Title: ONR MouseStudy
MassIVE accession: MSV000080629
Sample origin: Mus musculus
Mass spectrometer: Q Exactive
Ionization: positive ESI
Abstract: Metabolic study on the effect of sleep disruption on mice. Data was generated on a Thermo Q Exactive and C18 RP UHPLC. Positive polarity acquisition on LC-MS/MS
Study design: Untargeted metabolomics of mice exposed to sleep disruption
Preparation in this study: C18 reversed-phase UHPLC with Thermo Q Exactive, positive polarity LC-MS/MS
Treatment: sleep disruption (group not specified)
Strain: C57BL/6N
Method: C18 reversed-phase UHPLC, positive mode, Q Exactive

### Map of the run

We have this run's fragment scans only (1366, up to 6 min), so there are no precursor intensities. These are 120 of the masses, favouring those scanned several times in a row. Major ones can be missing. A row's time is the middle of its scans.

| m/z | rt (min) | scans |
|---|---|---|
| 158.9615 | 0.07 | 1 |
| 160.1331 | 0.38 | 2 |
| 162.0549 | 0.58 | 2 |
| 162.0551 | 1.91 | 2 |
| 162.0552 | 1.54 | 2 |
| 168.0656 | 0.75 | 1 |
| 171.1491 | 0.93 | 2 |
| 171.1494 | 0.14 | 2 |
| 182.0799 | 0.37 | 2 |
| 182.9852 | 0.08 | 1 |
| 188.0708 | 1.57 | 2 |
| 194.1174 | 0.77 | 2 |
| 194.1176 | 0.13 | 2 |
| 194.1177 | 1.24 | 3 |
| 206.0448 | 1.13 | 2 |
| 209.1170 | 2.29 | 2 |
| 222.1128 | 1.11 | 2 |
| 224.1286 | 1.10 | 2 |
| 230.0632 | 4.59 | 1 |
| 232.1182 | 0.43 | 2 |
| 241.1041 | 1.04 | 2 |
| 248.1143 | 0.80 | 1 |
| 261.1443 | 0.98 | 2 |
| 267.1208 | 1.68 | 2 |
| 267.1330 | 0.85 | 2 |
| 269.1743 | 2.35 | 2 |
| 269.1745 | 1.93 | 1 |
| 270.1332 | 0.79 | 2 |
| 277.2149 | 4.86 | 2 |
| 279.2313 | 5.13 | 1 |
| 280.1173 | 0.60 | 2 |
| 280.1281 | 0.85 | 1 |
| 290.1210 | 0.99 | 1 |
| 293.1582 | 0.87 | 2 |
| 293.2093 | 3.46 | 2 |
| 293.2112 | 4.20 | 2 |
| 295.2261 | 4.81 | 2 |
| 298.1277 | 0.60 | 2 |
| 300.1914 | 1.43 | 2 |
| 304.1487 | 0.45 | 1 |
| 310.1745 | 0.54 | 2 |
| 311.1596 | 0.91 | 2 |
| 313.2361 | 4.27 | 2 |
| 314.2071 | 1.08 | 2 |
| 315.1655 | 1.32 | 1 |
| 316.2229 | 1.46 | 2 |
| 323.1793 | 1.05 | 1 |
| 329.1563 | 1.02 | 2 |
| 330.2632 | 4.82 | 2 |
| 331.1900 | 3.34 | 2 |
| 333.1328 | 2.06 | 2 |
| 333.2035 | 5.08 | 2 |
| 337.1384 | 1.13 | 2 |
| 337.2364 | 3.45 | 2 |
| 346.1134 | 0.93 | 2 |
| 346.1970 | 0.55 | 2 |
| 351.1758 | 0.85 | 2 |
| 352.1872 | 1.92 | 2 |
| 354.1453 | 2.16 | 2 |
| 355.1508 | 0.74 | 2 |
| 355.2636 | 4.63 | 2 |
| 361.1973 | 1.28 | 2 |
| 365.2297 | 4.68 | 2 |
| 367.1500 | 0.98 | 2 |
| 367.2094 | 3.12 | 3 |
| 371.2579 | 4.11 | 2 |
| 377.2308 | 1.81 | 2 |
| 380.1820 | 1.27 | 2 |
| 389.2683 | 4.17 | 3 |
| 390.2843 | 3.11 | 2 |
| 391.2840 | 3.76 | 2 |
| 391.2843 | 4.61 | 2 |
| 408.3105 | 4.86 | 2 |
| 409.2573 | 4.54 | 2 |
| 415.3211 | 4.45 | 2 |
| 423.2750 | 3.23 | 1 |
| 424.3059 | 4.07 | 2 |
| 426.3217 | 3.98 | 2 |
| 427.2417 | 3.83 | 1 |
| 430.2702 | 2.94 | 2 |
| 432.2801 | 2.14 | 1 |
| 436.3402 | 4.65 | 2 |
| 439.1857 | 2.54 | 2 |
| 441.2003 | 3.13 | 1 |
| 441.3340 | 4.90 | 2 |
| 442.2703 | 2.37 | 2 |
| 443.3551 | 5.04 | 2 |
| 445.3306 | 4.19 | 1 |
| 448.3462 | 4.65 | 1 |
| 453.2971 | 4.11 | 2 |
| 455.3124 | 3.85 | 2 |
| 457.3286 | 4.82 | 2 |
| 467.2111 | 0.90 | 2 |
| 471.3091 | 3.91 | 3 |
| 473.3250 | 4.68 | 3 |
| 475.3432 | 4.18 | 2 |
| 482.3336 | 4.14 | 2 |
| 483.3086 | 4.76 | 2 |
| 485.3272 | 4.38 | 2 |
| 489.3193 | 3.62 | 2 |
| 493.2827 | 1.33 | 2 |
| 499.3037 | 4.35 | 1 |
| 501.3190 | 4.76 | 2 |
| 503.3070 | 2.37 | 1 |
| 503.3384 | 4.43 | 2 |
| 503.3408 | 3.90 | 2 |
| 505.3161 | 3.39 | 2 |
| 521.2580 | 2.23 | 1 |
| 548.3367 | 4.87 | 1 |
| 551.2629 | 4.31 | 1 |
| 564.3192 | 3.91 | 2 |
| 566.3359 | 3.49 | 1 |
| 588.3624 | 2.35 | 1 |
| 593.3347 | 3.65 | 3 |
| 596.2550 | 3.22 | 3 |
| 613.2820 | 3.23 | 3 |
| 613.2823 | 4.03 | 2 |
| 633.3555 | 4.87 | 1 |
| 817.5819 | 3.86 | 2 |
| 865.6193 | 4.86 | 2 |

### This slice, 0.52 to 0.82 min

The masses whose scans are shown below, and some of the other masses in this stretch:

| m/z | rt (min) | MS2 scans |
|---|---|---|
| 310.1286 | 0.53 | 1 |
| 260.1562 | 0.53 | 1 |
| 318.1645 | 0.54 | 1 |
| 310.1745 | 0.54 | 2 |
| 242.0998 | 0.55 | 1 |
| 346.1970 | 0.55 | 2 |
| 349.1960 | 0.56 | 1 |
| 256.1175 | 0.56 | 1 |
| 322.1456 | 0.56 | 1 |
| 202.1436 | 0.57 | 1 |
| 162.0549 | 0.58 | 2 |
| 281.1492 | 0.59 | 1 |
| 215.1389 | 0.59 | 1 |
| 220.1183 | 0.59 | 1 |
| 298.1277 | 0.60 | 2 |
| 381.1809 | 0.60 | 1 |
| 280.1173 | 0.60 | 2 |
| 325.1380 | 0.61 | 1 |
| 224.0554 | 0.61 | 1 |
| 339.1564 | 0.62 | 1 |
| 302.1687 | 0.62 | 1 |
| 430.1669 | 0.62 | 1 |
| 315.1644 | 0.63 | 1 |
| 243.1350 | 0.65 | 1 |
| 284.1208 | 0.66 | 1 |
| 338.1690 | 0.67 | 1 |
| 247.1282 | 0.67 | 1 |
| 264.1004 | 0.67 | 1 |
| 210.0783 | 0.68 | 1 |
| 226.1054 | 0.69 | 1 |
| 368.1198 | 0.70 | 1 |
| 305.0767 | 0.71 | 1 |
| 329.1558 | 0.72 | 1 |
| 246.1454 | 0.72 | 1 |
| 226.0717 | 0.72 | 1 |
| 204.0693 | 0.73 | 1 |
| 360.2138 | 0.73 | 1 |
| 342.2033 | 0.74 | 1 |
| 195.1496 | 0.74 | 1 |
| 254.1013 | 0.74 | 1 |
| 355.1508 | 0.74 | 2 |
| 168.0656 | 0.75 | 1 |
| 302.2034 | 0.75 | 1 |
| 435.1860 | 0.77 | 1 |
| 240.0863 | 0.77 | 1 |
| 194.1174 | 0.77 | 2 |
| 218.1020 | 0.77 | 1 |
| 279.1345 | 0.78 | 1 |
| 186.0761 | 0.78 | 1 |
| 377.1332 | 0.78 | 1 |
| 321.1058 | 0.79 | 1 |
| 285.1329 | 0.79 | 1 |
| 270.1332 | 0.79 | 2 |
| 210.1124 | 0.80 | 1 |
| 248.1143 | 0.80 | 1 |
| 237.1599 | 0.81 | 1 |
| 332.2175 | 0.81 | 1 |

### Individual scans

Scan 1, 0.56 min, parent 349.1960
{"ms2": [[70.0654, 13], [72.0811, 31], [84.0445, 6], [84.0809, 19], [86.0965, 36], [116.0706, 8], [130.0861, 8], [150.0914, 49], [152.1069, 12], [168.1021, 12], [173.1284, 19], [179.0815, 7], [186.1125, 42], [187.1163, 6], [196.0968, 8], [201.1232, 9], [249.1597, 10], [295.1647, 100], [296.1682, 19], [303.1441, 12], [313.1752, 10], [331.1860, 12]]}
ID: C15H29N2O7+; most likely C15H28N2O7 as [M+H]+. No structure assigned. Estimated probability 0.93.
Annotated peaks: 70.0654 C4H8N+; 72.0811 C4H10N+; 84.0445 C4H6NO+; 84.0809 C5H10N+; 86.0965 C5H12N+; 116.0706 C5H10NO2+; 130.0861 C6H12NO2+; 150.0914 C9H12NO+; 152.1069 C9H14NO+; 168.1021 C9H14NO2+; 173.1284 C8H17N2O2+; 179.0815 C9H11N2O2+; 186.1125 C9H16NO3+; 201.1232 C9H17N2O3+; 249.1597 C14H21N2O2+; 295.1647 C15H23N2O4+ loss of 3 H2O; 303.1441 C14H23O7+ loss of CH6N2; 313.1752 C15H25N2O5+ loss of 2 H2O; 331.1860 C15H27N2O6+ loss of H2O

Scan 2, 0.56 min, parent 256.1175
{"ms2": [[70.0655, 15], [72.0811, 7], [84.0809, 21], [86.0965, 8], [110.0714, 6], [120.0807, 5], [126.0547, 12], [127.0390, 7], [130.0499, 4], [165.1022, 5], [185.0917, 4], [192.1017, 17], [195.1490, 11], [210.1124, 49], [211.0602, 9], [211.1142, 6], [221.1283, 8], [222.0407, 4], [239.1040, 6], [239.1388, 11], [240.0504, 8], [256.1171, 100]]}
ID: Composition C12H18NO5+; not identified further. Estimated probability 0.94.
Annotated peaks: 70.0655 C4H8N+; 72.0811 C4H10N+; 84.0809 C5H10N+; 86.0965 C5H12N+; 120.0807 C8H10N+; 126.0547 C6H8NO2+; 127.0390 C6H7O3+; 130.0499 C5H8NO3+; 192.1017 C11H14NO2+ loss of CH2O2 + H2O; 210.1124 C11H16NO3+ loss of CH2O2; 211.0602 C10H11O5+ loss of C2H7N; 256.1171 C12H18NO5+ (precursor)

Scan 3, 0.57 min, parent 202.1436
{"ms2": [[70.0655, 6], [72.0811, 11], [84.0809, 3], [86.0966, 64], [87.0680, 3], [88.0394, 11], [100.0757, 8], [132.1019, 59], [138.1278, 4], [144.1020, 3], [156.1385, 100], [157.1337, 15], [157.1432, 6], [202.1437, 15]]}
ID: C10H20NO3+; most likely C10H19NO3 as [M+H]+. No structure assigned. Estimated probability 0.98.
Annotated peaks: 70.0655 C4H8N+; 72.0811 C4H10N+; 86.0966 C5H12N+; 88.0394 C3H6NO2+; 100.0757 C5H10NO+; 132.1019 C6H14NO2+ loss of C4H6O; 156.1385 C9H18NO+ loss of CH2O2; 202.1437 C10H20NO3+ (precursor)

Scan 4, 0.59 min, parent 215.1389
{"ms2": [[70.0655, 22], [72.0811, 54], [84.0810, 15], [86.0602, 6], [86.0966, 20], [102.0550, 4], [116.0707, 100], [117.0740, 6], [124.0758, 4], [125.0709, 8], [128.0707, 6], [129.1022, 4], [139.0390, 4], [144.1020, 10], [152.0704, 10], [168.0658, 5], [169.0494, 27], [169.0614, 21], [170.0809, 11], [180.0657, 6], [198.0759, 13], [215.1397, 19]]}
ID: Composition C10H19N2O3+; not identified further. Estimated probability 1.00.
Annotated peaks: 70.0655 C4H8N+; 72.0811 C4H10N+; 84.0810 C5H10N+; 86.0602 C4H8NO+; 86.0966 C5H12N+; 102.0550 C4H8NO2+; 116.0707 C5H10NO2+ loss of C5H9NO; 124.0758 C7H10NO+ loss of C3H9NO2; 125.0709 C6H9N2O+ loss of C4H10O2; 128.0707 C6H10NO2+ loss of C4H9NO; 129.1022 C6H13N2O+ loss of C4H6O2; 144.1020 C7H14NO2+ loss of C3H5NO; 152.0704 C8H10NO2+; 170.0809 C8H12NO3+ loss of C2H7N; 215.1397 C10H19N2O3+ (precursor)

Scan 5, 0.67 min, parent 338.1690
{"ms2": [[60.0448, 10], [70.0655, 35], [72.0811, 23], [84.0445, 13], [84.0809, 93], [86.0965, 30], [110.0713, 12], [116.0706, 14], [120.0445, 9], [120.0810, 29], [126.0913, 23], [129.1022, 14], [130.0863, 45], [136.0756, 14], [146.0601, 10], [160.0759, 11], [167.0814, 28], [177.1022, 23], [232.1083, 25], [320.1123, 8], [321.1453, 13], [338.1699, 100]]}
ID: Ion formula probably C16H24N3O5+. A better scan would help confirm this. Estimated probability 0.62.
Annotated peaks: 60.0448 C2H6NO+; 70.0655 C4H8N+; 72.0811 C4H10N+; 84.0445 C4H6NO+; 84.0809 C5H10N+; 86.0965 C5H12N+; 110.0713 C5H8N3+; 116.0706 C5H10NO2+; 120.0445 C7H6NO+; 120.0810 C8H10N+; 126.0913 C7H12NO+; 129.1022 C6H13N2O+; 130.0863 C6H12NO2+; 136.0756 C8H10NO+; 146.0601 C9H8NO+; 160.0759 C10H10NO+; 167.0814 C8H11N2O2+; 177.1022 C10H13N2O+; 232.1083 C12H14N3O2+; 321.1453 C16H21N2O5+ loss of NH3; 338.1699 C16H24N3O5+ (precursor)

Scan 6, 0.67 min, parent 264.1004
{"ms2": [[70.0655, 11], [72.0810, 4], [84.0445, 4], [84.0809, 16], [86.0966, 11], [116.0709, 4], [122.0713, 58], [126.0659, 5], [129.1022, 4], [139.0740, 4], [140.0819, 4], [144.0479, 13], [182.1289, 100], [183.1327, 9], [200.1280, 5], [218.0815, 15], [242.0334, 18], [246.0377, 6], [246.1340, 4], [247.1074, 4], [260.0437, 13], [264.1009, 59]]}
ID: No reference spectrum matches. No formula scored well. Small ions: 126.0659 C5H8N3O+, 86.0966 C5H12N+, 84.0809 C5H10N+, 70.0655 C4H8N+.

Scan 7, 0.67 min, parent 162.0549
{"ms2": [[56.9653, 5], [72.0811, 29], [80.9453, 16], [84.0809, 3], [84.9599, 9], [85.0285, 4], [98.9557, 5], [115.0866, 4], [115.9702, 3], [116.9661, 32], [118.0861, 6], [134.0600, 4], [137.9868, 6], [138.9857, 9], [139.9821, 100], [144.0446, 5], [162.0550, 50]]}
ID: Composition C9H8NO2+; not identified further. A better scan would help confirm this. Much of the strong signal is not assigned to this ion.

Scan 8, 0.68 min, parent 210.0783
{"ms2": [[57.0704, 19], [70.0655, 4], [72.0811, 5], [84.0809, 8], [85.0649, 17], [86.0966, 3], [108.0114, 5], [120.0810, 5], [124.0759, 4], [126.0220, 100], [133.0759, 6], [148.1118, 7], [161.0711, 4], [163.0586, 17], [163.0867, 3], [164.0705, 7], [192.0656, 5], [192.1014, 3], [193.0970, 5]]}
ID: C7H16NO4S+; most likely C7H15NO4S as [M+H]+. No structure assigned. Estimated probability 0.96. Likely class: Fatty Acyls.
Annotated peaks: 57.0704 C4H9+; 70.0655 C4H8N+; 72.0811 C4H10N+; 84.0809 C5H10N+; 85.0649 C5H9O+; 108.0114 C2H6NO2S+; 124.0759 C7H10NO+; 126.0220 C2H8NO3S+ loss of C5H8O
Chance of each structure for C7H15NO4S [M+H]+: Tau-C5:0, CCCCC(=O)NCCS(=O)(=O)O (in silico), p=8%; CC(C)CC(=O)NCCS(=O)(=O)O (in silico), p=5%; none of these, p=87%

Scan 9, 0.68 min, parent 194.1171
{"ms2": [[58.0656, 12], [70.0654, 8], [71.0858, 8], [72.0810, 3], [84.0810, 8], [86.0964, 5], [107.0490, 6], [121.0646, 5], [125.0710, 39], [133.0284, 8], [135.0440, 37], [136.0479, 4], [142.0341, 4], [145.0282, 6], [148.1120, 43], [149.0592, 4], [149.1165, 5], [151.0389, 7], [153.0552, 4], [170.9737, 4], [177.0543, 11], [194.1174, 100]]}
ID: C11H16NO2+; most likely C11H15NO2 as [M+H]+. No structure assigned. Estimated probability 0.80.
Annotated peaks: 58.0656 C3H8N+; 70.0654 C4H8N+; 71.0858 C5H11+; 72.0810 C4H10N+; 84.0810 C5H10N+; 86.0964 C5H12N+; 107.0490 C7H7O+ loss of C4H9NO; 121.0646 C8H9O+ loss of C3H7NO; 135.0440 C8H7O2+ loss of C3H9N; 148.1120 C10H14N+ loss of CH2O2; 149.0592 C9H9O2+ loss of C2H7N; 194.1174 C11H16NO2+ (precursor)

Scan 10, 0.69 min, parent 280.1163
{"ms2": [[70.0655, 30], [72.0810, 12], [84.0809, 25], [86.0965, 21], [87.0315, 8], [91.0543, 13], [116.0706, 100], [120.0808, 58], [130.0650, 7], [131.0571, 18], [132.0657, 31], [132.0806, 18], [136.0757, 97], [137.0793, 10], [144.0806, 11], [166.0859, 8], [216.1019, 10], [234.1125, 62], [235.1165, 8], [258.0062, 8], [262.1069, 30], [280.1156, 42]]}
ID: Ion formula probably C14H18NO5+. A better scan would help confirm this. Estimated probability 0.80.
Annotated peaks: 70.0655 C4H8N+; 72.0810 C4H10N+; 84.0809 C5H10N+; 86.0965 C5H12N+; 91.0543 C7H7+; 116.0706 C5H10NO2+; 120.0808 C8H10N+; 130.0650 C9H8N+; 132.0657 C5H10NO3+; 132.0806 C9H10N+; 136.0757 C8H10NO+; 144.0806 C10H10N+; 166.0859 C9H12NO2+; 216.1019 C13H14NO2+ loss of CH2O2 + H2O; 234.1125 C13H16NO3+ loss of CH2O2; 262.1069 C14H16NO4+ loss of H2O; 280.1156 C14H18NO5+ (precursor)

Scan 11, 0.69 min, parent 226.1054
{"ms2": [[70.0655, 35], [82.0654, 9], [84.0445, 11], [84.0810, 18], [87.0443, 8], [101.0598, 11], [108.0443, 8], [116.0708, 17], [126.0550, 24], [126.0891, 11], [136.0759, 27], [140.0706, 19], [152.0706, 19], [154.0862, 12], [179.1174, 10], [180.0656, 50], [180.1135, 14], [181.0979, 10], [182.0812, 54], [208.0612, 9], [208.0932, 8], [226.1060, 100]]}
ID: C9H17NNaO4+; most likely C9H17NO4 as [M+Na]+. No structure assigned. Another ion of the same compound would help confirm this. Estimated probability 0.83.
Annotated peaks: 70.0655 C4H8N+; 82.0654 C5H8N+; 84.0445 C4H6NO+; 84.0810 C5H10N+; 87.0443 C4H7O2+; 101.0598 C5H9O2+; 108.0443 C6H6NO+; 116.0708 C5H10NO2+; 126.0550 C6H8NO2+; 126.0891 C5H13NNaO+; 136.0759 C8H10NO+; 140.0706 C7H10NO2+; 152.0706 C8H10NO2+; 154.0862 C8H12NO2+; 226.1060 C9H17NNaO4+ (precursor)

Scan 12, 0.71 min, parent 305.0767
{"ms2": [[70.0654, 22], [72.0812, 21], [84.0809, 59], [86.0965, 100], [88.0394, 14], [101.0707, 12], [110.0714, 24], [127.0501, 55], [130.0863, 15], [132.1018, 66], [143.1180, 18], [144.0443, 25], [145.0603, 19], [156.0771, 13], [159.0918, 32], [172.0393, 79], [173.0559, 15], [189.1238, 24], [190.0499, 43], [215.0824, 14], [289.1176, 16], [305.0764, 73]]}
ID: C14H13N2O6+; most likely C14H12N2O6 as [M+H]+. No structure assigned.

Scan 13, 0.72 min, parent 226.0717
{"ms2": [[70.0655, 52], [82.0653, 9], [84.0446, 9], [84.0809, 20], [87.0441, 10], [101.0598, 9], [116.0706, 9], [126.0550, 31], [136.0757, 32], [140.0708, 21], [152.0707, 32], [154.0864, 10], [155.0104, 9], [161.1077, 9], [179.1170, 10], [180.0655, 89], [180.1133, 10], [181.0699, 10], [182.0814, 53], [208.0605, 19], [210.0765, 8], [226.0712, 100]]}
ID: C10H12NO5+; most likely C10H11NO5 as [M+H]+. No structure assigned. Estimated probability 0.84.
Annotated peaks: 70.0655 C4H8N+; 82.0653 C5H8N+; 84.0446 C4H6NO+; 87.0441 C4H7O2+; 101.0598 C5H9O2+; 126.0550 C6H8NO2+; 136.0757 C8H10NO+ loss of C2H2O4; 140.0708 C7H10NO2+ loss of C3H2O3; 152.0707 C8H10NO2+ loss of C2H2O3; 154.0864 C8H12NO2+ loss of C2O3; 180.0655 C9H10NO3+ loss of CH2O2; 182.0814 C9H12NO3+ loss of CO2; 208.0605 C10H10NO4+ loss of H2O; 226.0712 C10H12NO5+ (precursor)

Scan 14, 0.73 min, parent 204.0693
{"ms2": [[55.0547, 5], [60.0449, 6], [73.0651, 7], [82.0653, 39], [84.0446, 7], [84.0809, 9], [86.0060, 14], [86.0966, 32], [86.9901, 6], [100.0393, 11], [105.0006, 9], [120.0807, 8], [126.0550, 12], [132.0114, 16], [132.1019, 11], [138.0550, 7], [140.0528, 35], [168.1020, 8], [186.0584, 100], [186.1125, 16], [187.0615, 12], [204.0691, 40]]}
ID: C8H14NO3S+; most likely C8H13NO3S as [M+H]+. No structure assigned. Estimated probability 0.80. Likely class: Carboxylic acids and derivatives.
Annotated peaks: 55.0547 C4H7+; 60.0449 C2H6NO+; 73.0651 C4H9O+; 82.0653 C5H8N+; 84.0446 C4H6NO+; 84.0809 C5H10N+; 86.0060 C3H4NS+; 86.0966 C5H12N+; 86.9901 C3H3OS+; 100.0393 C4H6NO2+; 105.0006 C3H5O2S+ loss of C5H9NO; 120.0807 C8H10N+; 126.0550 C6H8NO2+ loss of C2H6OS; 132.0114 C4H6NO2S+ loss of C4H8O; 132.1019 C6H14NO2+ loss of C2OS; 138.0550 C7H8NO2+; 140.0528 C7H10NS+ loss of CH2O2 + H2O; 186.0584 C8H12NO2S+ loss of H2O; 204.0691 C8H14NO3S+ (precursor)

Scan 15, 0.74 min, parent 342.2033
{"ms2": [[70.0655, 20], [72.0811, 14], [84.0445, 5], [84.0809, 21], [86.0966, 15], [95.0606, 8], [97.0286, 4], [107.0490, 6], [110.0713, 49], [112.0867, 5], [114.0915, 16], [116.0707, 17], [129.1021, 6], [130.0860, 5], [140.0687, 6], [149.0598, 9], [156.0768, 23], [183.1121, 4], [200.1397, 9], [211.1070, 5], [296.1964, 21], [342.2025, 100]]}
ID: C16H28N3O5+; most likely C16H27N3O5 as [M+H]+. No structure assigned. A better scan would help confirm this. Estimated probability 0.80.
Annotated peaks: 70.0655 C4H8N+; 72.0811 C4H10N+; 84.0445 C4H6NO+; 84.0809 C5H10N+; 86.0966 C5H12N+; 95.0606 C5H7N2+; 97.0286 C5H5O2+; 107.0490 C7H7O+; 110.0713 C5H8N3+; 112.0867 C5H10N3+; 114.0915 C6H12NO+; 116.0707 C5H10NO2+; 129.1021 C6H13N2O+; 130.0860 C6H12NO2+; 149.0598 C9H9O2+; 156.0768 C6H10N3O2+; 183.1121 C9H15N2O2+; 200.1397 C9H18N3O2+; 211.1070 C10H15N2O3+; 296.1964 C15H26N3O3+ loss of CH2O2; 342.2025 C16H28N3O5+ (precursor)
Chance of each structure for C16H27N3O5 [M+H]+: CCC(C)C(NC(=O)C1CC(O)CN1C(=O)C1CCCN1)C(=O)O (in silico), p=6%; CC(C)CC(NC(=O)C1CC(O)CN1C(=O)C1CCCN1)C(=O)O (in silico), p=4%; none of these, p=90%

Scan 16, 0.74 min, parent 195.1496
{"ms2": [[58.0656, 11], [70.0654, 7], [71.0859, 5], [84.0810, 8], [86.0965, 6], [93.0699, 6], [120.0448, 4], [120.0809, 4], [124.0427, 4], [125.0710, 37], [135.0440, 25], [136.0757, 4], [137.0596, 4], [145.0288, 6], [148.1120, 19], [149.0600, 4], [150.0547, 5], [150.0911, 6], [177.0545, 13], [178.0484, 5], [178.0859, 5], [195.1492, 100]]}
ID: Ion formula probably C11H19N2O+. Estimated probability 0.84.
Annotated peaks: 58.0656 C3H8N+; 70.0654 C4H8N+; 71.0859 C5H11+; 84.0810 C5H10N+; 86.0965 C5H12N+; 93.0699 C7H9+; 120.0809 C8H10N+ loss of C3H9NO; 125.0710 C6H9N2O+ loss of C5H10; 136.0757 C8H10NO+ loss of C3H9N; 148.1120 C10H14N+ loss of CH5NO; 150.0911 C9H12NO+ loss of C2H7N; 195.1492 C11H19N2O+ (precursor)

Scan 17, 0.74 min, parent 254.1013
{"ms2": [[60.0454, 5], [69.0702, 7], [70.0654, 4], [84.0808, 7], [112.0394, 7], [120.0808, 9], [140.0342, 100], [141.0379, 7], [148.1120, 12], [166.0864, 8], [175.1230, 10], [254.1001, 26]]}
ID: C12H16NO5+; most likely C12H15NO5 as [M+H]+. No structure assigned. Estimated probability 0.89.
Annotated peaks: 69.0702 C5H9+; 70.0654 C4H8N+; 84.0808 C5H10N+; 112.0394 C5H6NO2+; 120.0808 C8H10N+; 140.0342 C6H6NO3+; 148.1120 C10H14N+; 166.0864 C9H12NO2+ loss of C3H4O3; 254.1001 C12H16NO5+ (precursor)

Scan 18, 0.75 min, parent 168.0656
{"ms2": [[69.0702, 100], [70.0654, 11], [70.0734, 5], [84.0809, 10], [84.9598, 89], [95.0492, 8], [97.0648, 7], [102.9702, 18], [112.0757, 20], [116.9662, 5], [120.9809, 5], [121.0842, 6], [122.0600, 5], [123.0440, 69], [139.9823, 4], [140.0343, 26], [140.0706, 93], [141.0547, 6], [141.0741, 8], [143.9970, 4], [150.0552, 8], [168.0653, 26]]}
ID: Ion formula probably C8H10NO3+. Estimated probability 0.50.
Annotated peaks: 69.0702 C5H9+ loss of C3HNO3; 70.0654 C4H8N+ loss of C4H2O3; 84.0809 C5H10N+ loss of C3O3; 95.0492 C6H7O+ loss of C2H3NO2; 97.0648 C6H9O+ loss of C2HNO2; 112.0757 C6H10NO+ loss of C2O2; 122.0600 C7H8NO+ loss of CH2O2; 123.0440 C7H7O2+ loss of CH3NO; 140.0343 C6H6NO3+ loss of C2H4; 140.0706 C7H10NO2+ loss of CO; 141.0547 C7H9O3+ loss of HCN; 150.0552 C8H8NO2+ loss of H2O; 168.0653 C8H10NO3+ (precursor)

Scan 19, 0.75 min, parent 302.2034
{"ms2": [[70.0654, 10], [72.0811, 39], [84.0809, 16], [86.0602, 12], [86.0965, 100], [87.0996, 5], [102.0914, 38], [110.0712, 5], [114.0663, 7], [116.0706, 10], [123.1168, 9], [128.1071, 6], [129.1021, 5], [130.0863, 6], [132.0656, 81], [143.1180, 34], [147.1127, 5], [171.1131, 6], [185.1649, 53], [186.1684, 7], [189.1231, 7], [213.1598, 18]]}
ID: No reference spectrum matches. No formula scored well. Small ions: 102.0914 C5H12NO+, 86.0965 C5H12N+, 86.0602 C4H8NO+, 84.0809 C5H10N+, 72.0811 C4H10N+, 70.0654 C4H8N+.

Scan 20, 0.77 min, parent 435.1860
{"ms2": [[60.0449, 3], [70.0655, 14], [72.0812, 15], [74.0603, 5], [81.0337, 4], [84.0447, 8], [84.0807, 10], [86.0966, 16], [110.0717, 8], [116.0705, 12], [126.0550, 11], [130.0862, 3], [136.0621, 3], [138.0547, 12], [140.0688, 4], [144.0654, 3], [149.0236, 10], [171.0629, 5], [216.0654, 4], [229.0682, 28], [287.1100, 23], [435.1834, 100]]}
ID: Ion formula probably C18H28N4NaO7+. Another ion of the same compound would help confirm this. Estimated probability 0.50.
Annotated peaks: 60.0449 C2H6NO+; 70.0655 C4H8N+; 72.0812 C4H10N+; 74.0603 C3H8NO+; 81.0337 C5H5O+; 84.0447 C4H6NO+; 84.0807 C5H10N+; 86.0966 C5H12N+; 110.0717 C5H8N3+; 116.0705 C5H10NO2+; 126.0550 C6H8NO2+; 130.0862 C6H12NO2+; 138.0547 C7H8NO2+; 140.0688 C5H11NNaO2+; 144.0654 C6H10NO3+; 149.0236 C8H5O3+; 171.0629 C6H12NaO4+; 216.0654 C12H10NO3+; 229.0682 C8H14NaO6+; 435.1834 C18H28N4NaO7+ (precursor)

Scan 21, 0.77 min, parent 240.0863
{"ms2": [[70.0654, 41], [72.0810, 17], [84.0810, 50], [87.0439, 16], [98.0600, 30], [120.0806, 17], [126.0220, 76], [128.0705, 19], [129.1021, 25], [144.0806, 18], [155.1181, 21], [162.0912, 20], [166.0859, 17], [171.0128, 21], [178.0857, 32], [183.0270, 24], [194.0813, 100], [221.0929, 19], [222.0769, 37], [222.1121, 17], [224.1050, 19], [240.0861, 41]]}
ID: C11H14NO5+; most likely C11H13NO5 as [M+H]+. No structure assigned. A better scan would help confirm this. Estimated probability 0.77.
Annotated peaks: 70.0654 C4H8N+; 72.0810 C4H10N+; 84.0810 C5H10N+; 87.0439 C4H7O2+; 98.0600 C5H8NO+; 120.0806 C8H10N+; 128.0705 C6H10NO2+; 144.0806 C10H10N+ loss of CH4O5; 162.0912 C10H12NO+ loss of CH2O4; 166.0859 C9H12NO2+ loss of C2H2O3; 178.0857 C10H12NO2+ loss of CH2O3; 194.0813 C10H12NO3+ loss of CH2O2; 222.0769 C11H12NO4+ loss of H2O; 240.0861 C11H14NO5+ (precursor)

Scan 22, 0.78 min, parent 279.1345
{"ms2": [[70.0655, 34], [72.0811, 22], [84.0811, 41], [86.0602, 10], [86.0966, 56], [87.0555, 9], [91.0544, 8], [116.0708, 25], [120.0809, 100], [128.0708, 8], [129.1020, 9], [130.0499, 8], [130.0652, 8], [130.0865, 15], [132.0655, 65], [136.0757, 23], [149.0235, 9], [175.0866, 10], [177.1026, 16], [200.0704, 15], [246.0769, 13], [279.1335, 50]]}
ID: [M+H]+ of C14H18N2O4; a weak lead is NC(Cc1ccccc1)C(=O)N1CC(O)CC1C(=O)O or something close to it. Estimated probability 0.50.
Annotated peaks: 70.0655 C4H8N+; 72.0811 C4H10N+; 84.0811 C5H10N+; 86.0602 C4H8NO+; 86.0966 C5H12N+; 87.0555 C3H7N2O+; 91.0544 C7H7+; 116.0708 C5H10NO2+; 120.0809 C8H10N+; 128.0708 C6H10NO2+; 129.1020 C6H13N2O+; 130.0499 C5H8NO3+; 130.0652 C9H8N+; 130.0865 C6H12NO2+; 132.0655 C5H10NO3+; 136.0757 C8H10NO+; 149.0235 C8H5O3+; 175.0866 C10H11N2O+; 177.1026 C10H13N2O+; 200.0704 C12H10NO2+; 279.1335 C14H19N2O4+ (precursor)
Chance of each structure for C14H18N2O4 [M+H]+: NC(Cc1ccccc1)C(=O)N1CC(O)CC1C(=O)O, p=39%; none of these, p=61%

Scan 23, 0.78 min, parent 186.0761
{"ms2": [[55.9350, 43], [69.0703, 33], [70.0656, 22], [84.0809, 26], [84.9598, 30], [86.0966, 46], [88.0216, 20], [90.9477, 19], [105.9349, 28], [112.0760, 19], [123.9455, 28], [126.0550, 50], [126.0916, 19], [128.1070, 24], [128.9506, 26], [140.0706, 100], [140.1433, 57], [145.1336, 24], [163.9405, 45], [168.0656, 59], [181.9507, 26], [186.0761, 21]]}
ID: C8H12NO4+; most likely C8H11NO4 as [M+H]+. No structure assigned. Estimated probability 0.84.
Annotated peaks: 69.0703 C5H9+; 70.0656 C4H8N+; 84.0809 C5H10N+; 86.0966 C5H12N+ loss of C3O4; 112.0760 C6H10NO+ loss of C2H2O3; 126.0550 C6H8NO2+ loss of C2H4O2; 140.0706 C7H10NO2+ loss of CH2O2; 168.0656 C8H10NO3+ loss of H2O; 186.0761 C8H12NO4+ (precursor)

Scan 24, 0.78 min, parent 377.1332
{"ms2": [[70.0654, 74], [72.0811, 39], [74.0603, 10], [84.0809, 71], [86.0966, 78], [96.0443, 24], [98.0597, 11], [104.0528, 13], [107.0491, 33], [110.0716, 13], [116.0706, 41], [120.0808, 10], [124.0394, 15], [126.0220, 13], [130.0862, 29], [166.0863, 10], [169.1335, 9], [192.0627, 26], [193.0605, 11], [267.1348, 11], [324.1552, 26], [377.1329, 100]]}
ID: Ion formula probably C16H22N2NaO7+. Another ion of the same compound would help confirm this. Estimated probability 0.76.
Annotated peaks: 70.0654 C4H8N+; 72.0811 C4H10N+; 74.0603 C3H8NO+; 84.0809 C5H10N+; 86.0966 C5H12N+; 96.0443 C5H6NO+; 98.0597 C5H8NO+; 107.0491 C7H7O+; 116.0706 C5H10NO2+; 120.0808 C8H10N+; 124.0394 C6H6NO2+; 130.0862 C6H12NO2+; 166.0863 C9H12NO2+; 169.1335 C9H17N2O+; 192.0627 C8H11NNaO3+; 193.0605 C9H9N2O3+; 267.1348 C13H19N2O4+; 377.1329 C16H22N2NaO7+ (precursor)

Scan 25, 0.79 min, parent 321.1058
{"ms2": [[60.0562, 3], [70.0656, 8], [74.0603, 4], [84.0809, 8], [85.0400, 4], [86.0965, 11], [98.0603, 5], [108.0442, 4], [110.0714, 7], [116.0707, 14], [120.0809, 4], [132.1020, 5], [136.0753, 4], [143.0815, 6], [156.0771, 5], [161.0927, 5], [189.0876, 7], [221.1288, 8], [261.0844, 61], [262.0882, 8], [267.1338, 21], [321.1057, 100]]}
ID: Ion formula probably C13H18N2NaO6+. Another ion of the same compound would help confirm this. Estimated probability 0.89.
Annotated peaks: 70.0656 C4H8N+; 74.0603 C3H8NO+; 84.0809 C5H10N+; 85.0400 C3H5N2O+; 86.0965 C5H12N+; 98.0603 C5H8NO+; 108.0442 C6H6NO+; 116.0707 C5H10NO2+; 120.0809 C8H10N+; 132.1020 C6H14NO2+; 136.0753 C8H10NO+; 143.0815 C6H11N2O2+; 261.0844 C11H14N2NaO4+ loss of C2H4O2; 321.1057 C13H18N2NaO6+ (precursor)

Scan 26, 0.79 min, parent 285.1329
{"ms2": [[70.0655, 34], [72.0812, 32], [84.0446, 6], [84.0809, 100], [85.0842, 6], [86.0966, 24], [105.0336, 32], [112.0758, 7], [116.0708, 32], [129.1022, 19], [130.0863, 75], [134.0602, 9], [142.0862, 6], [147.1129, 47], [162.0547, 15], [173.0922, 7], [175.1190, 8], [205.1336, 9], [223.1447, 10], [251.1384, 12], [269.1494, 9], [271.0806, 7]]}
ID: Ion formula probably C15H17N4O2+. A better scan would help confirm this. Estimated probability 0.71.
Annotated peaks: 70.0655 C4H8N+; 72.0812 C4H10N+; 84.0446 C4H6NO+; 84.0809 C5H10N+; 86.0966 C5H12N+; 105.0336 C7H5O+; 112.0758 C6H10NO+; 116.0708 C5H10NO2+; 130.0863 C6H12NO2+; 134.0602 C8H8NO+; 142.0862 C7H12NO2+; 162.0547 C9H8NO2+
Chance of each structure: CYCLO(-HIS-PHE), O=C1NC(Cc2cnc[nH]2)C(=O)NC1Cc1ccccc1 as [M+H]+, p=34%; Phe-his, NC(Cc1ccccc1)C(=O)NC(Cc1cnc[nH]1)C(=O)O as [M+H-H2O]+, p=3%; none of these, p=63%

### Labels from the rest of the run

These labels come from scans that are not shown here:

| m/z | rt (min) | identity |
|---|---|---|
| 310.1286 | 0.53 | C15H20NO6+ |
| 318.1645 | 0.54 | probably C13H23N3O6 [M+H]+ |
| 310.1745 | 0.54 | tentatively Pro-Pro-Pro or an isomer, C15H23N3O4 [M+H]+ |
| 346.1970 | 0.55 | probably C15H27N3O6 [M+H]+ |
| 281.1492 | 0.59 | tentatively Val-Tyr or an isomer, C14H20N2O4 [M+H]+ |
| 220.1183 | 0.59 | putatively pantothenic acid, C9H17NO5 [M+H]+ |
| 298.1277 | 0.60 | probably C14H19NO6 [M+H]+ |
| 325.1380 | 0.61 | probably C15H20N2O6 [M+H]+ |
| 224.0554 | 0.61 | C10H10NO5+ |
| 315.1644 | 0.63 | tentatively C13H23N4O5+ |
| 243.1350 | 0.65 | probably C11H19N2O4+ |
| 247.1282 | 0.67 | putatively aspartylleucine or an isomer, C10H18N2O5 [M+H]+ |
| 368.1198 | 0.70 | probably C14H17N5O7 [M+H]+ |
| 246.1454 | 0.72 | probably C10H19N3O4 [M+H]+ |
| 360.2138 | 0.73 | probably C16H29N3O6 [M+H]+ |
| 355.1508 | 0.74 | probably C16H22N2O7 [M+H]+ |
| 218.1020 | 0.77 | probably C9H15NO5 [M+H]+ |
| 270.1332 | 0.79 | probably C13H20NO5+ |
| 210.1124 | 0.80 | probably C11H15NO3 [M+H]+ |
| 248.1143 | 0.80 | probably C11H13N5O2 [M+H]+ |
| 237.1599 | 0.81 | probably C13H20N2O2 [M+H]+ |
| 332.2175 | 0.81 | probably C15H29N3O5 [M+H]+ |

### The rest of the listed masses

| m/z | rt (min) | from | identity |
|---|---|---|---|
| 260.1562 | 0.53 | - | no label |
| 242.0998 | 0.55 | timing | probably [M+Na]+ of the molecule that gives 220.1183 (putatively pantothenic acid) |
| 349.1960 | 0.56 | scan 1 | probably C15H28N2O7 [M+H]+ |
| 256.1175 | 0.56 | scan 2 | C12H18NO5+ |
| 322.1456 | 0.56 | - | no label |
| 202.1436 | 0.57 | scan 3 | probably C10H19NO3 [M+H]+ |
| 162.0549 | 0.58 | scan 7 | probably C9H8NO2+ (the spectrum may be mixed) |
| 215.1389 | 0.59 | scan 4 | C10H19N2O3+ |
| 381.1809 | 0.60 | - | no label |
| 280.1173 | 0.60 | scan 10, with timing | probably [M+H-H2O]+ of the molecule that gives 298.1277 (C14H19NO6) |
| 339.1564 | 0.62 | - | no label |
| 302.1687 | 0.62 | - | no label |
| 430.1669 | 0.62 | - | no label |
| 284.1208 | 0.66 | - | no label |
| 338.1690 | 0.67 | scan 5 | tentatively C16H24N3O5+ |
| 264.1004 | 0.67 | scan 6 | no label |
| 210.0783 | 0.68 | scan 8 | probably C7H15NO4S [M+H]+ |
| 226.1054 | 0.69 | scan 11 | probably C9H17NO4 [M+Na]+ |
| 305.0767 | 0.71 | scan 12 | probably C14H12N2O6 [M+H]+ |
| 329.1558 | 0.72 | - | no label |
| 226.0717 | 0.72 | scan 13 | probably C10H11NO5 [M+H]+ |
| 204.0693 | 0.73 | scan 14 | probably C8H13NO3S [M+H]+ |
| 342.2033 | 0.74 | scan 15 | probably C16H27N3O5 [M+H]+ |
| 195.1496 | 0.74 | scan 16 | tentatively C11H19N2O+ |
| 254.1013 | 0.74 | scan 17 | probably C12H15NO5 [M+H]+ |
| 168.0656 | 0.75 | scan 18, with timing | probably [M+H-H2O]+ of the molecule that gives 186.0761 (C8H11NO4) |
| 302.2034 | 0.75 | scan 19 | no label |
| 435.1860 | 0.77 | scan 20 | tentatively C18H28N4NaO7+ |
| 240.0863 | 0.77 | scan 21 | probably C11H13NO5 [M+H]+ |
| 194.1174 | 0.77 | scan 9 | probably C11H15NO2 [M+H]+ |
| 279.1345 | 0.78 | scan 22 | tentatively NC(Cc1ccccc1)C(=O)N1CC(O)CC1C(=O)O or an isomer, C14H18N2O4 [M+H]+ |
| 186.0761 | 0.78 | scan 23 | probably C8H11NO4 [M+H]+ |
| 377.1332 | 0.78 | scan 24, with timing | probably [M+Na]+ of the molecule that gives 355.1508 (C16H22N2O7) |
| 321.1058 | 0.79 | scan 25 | tentatively C13H18N2NaO6+ |
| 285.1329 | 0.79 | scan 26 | tentatively C15H17N4O2+ |

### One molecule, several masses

- At 0.59 min, 2 masses probably come from one molecule, putatively pantothenic acid (C9H17NO5): 220.1183 [M+H]+ and 242.0998 [M+Na]+.
- At 0.60 min, 2 masses probably come from one molecule, C14H19NO6: 298.1277 [M+H]+ and 280.1173 [M+H-H2O]+.
- At 0.74 min, 2 masses probably come from one molecule, C16H22N2O7: 355.1508 [M+H]+ and 377.1332 [M+Na]+.
- At 0.78 min, 2 masses probably come from one molecule, C8H11NO4: 186.0761 [M+H]+ and 168.0656 [M+H-H2O]+.